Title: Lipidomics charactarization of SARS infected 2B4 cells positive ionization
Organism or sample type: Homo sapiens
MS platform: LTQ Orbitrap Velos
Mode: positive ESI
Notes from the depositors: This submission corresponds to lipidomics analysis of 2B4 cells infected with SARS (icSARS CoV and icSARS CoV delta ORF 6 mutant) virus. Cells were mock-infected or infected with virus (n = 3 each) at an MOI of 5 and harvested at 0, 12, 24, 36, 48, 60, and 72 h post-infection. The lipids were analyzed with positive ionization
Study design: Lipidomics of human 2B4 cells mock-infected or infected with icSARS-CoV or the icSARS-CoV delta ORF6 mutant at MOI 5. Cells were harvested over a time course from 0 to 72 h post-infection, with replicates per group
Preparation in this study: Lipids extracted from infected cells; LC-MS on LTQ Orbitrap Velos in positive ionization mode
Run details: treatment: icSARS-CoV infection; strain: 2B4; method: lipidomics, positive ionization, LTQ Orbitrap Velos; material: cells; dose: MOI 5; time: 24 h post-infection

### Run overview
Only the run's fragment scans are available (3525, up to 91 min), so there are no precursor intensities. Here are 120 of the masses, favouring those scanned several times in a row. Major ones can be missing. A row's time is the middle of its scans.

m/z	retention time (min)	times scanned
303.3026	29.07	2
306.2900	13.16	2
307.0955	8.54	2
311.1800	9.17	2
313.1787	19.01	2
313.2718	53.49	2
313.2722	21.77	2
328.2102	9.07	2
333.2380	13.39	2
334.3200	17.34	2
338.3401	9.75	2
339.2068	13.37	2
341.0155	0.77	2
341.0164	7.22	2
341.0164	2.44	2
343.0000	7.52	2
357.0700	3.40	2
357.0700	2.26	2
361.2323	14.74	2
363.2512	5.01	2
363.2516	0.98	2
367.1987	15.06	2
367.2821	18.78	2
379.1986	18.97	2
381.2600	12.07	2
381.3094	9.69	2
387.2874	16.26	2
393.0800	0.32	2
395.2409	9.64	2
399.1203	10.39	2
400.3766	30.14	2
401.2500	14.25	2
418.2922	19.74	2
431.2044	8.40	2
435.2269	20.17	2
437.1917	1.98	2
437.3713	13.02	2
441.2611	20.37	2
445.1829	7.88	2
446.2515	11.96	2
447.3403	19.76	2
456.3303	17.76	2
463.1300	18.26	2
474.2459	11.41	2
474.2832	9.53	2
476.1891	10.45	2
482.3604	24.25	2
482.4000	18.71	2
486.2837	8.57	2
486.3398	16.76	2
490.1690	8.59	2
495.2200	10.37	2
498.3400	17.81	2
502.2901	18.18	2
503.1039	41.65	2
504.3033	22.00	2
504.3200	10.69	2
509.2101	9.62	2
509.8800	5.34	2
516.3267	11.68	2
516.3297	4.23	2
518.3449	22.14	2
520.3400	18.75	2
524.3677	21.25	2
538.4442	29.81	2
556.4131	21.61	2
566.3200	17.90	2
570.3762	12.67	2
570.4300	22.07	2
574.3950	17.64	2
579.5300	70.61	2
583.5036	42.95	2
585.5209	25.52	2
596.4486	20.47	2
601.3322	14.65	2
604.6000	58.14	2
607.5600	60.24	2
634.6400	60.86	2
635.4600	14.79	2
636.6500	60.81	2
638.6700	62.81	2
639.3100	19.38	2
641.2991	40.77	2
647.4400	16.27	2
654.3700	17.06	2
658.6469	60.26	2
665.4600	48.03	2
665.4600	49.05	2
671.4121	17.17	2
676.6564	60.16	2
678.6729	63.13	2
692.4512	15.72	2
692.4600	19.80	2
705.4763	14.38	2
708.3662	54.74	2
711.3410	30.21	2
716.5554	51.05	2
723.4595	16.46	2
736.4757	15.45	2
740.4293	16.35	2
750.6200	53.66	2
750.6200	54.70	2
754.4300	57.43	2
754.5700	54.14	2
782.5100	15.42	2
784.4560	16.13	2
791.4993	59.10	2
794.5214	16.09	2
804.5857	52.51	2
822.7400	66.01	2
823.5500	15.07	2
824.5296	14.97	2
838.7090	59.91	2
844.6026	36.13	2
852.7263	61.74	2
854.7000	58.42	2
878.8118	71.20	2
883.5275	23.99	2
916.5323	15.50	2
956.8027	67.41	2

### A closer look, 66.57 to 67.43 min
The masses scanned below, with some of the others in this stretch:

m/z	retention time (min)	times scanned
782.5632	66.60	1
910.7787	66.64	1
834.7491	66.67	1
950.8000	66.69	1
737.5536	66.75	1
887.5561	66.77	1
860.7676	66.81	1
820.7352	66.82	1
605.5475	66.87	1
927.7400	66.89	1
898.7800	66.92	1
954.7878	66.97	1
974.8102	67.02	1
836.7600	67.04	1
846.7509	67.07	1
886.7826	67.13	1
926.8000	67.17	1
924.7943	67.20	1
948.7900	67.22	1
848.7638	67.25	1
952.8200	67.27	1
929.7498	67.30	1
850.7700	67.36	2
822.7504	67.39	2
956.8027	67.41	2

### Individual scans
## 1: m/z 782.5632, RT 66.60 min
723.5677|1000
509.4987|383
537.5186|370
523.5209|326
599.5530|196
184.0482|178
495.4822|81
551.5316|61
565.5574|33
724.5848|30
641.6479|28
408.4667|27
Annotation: Ion formula C42H82NNaO8P+; adduct and structure open. This scan alone may not settle the call.

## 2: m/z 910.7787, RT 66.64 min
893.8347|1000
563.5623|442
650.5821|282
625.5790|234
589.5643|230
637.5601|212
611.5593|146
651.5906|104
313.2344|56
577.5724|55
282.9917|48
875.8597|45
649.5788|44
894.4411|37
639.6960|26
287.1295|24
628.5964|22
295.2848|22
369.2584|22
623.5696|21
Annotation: Tentative composition C58H104NO6+. This scan alone may not settle the call.
Peaks:
611.5593: C38H75O5+
625.5790: C42H75NO2+•
651.5906: C41H79O5+

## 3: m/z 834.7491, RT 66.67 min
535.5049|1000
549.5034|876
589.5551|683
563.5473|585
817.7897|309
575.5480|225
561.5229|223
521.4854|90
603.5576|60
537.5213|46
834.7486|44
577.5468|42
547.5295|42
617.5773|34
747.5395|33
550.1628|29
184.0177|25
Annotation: Ion formula C52H100NO6+; adduct and structure open. This scan alone may not settle the call.

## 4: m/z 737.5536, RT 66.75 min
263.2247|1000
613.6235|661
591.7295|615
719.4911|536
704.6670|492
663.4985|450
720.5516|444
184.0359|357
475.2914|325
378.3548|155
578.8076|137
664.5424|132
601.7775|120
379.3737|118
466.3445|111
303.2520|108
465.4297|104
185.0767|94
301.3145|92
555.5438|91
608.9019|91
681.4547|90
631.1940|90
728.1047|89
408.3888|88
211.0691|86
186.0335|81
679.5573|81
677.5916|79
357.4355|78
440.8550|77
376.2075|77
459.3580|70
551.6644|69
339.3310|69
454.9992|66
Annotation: Tentative composition C42H78N2O6P+. This scan alone may not settle the call.

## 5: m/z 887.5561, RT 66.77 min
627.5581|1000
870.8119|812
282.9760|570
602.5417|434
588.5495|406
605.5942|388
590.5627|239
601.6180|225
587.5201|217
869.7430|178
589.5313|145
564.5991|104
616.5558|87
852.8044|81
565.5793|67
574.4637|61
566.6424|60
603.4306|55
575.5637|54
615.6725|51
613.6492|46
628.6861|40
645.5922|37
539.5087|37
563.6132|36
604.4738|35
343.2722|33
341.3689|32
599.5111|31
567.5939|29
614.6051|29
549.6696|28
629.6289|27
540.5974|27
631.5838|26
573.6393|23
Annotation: Likely formula C45H85O13P ([M+Na]+, ion C45H85NaO13P+). Class: Glycerophospholipids. This scan alone may not settle the call.
Peaks:
587.5201: C35H71O6+
602.5417: C43H70O+•

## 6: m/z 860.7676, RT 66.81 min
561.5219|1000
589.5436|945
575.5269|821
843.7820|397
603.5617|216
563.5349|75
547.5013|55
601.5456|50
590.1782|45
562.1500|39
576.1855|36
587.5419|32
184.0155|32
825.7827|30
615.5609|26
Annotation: Ion formula C54H102NO6+; adduct and structure open. Class: Glycerolipids. This scan alone may not settle the call.
Peaks:
561.5219: C37H69O3+
575.5269: C37H69NO3+•

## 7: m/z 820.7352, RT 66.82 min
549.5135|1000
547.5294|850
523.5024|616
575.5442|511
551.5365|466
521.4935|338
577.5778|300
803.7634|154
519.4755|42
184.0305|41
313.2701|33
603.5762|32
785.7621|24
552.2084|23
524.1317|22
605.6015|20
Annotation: Tentative composition C51H98NO6+. This scan alone may not settle the call.

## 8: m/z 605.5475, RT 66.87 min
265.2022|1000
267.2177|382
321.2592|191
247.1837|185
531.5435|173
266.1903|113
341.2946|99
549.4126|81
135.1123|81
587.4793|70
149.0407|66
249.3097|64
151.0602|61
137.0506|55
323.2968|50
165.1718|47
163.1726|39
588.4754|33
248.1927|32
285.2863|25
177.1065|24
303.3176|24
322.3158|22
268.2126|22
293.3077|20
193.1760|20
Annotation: Tentative composition C39H73O4+.

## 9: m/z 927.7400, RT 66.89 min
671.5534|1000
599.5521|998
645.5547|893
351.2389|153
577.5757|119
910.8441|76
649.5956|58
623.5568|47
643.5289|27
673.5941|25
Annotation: Tentative composition C59H100NaO6+.
Peaks:
645.5547: C43H74NaO2+
671.5534: C41H76NaO5+

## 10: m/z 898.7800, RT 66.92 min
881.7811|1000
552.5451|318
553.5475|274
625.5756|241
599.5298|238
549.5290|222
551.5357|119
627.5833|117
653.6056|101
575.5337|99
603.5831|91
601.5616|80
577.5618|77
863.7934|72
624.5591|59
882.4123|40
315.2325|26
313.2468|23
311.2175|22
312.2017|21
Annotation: Tentative composition C57H104NO6+. This scan alone may not settle the call.
Peaks:
551.5357: C36H71O3+
603.5831: C44H75+
625.5756: C39H77O5+
653.6056: C41H81O5+
881.7811: C57H103NO5+•

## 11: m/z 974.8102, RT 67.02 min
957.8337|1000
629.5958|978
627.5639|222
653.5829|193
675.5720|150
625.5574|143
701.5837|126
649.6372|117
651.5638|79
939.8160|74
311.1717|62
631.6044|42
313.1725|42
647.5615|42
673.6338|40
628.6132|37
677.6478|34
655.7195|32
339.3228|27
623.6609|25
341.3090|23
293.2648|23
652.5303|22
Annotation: Tentative composition C63H108NO6+.

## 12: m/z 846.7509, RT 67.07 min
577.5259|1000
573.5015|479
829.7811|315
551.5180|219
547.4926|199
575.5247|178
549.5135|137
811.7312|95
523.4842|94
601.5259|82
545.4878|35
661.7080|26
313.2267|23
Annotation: Tentative composition C53H100NO6+.

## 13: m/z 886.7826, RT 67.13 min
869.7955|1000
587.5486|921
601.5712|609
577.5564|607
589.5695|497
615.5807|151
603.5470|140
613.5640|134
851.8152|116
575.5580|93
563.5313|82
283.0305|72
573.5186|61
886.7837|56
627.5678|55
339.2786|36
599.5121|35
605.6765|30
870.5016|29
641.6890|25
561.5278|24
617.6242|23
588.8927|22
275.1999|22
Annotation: Tentative composition C56H104NO6+. This scan alone may not settle the call.

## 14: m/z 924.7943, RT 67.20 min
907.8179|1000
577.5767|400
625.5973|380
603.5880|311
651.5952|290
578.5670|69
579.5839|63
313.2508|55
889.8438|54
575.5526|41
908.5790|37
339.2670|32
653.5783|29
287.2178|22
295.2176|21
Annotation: Tentative composition C59H106NO6+.

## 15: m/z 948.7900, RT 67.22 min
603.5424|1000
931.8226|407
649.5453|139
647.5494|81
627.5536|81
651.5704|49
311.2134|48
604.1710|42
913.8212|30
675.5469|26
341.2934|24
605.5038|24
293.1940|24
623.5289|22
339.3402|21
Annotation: Tentative composition C59H107NNaO6+. This ion alone may not settle the call.
Peaks:
627.5536: C38H75O6+
651.5704: C44H75O3+

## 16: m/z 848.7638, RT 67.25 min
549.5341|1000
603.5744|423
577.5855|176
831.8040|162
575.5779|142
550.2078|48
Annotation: Tentative composition C53H102NO6+. This scan alone may not settle the call.

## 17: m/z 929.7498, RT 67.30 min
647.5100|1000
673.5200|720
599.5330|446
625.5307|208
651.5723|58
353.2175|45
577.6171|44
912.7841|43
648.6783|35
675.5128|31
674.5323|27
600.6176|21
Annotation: Ion formula C59H102NaO6+; adduct and structure open. This scan alone may not settle the call.

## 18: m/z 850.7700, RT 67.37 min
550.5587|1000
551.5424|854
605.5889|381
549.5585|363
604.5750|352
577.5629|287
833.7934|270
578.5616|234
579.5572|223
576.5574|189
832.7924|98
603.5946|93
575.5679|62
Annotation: Tentative composition C53H102NO6+. The selected precursor is its M+2 isotope peak.

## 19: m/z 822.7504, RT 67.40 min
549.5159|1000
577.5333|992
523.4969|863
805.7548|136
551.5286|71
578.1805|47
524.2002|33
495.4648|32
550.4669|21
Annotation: Ion formula C51H100NO6+; adduct and structure open. This scan alone may not settle the call.

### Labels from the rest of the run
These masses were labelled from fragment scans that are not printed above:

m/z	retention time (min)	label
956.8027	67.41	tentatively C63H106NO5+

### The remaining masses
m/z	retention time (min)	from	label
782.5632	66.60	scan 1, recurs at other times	probably C42H82NNaO8P+ (perhaps background, or a peak's tail)
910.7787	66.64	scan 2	tentatively C58H104NO6+
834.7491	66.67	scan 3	probably C52H100NO6+
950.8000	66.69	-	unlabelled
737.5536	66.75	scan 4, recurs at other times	tentatively C42H78N2O6P+ (perhaps background, or a peak's tail)
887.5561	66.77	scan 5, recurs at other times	probably C45H85O13P [M+Na]+ (perhaps background, or a peak's tail)
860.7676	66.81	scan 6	probably C54H102NO6+
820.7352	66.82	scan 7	tentatively C51H98NO6+
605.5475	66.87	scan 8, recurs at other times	tentatively C39H73O4+ (perhaps background, or a peak's tail)
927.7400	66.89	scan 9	tentatively C59H100NaO6+
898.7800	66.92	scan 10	tentatively C57H104NO6+
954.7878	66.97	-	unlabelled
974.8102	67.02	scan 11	tentatively C63H108NO6+
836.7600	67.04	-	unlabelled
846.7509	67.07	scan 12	tentatively C53H100NO6+
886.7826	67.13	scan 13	tentatively C56H104NO6+
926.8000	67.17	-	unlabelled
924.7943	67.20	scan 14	tentatively C59H106NO6+
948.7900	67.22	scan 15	tentatively C59H107NNaO6+
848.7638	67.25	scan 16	tentatively C53H102NO6+
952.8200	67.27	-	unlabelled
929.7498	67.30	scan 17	probably C59H102NaO6+
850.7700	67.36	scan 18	perhaps an isotope peak of C53H102NO6+
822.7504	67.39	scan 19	probably C51H100NO6+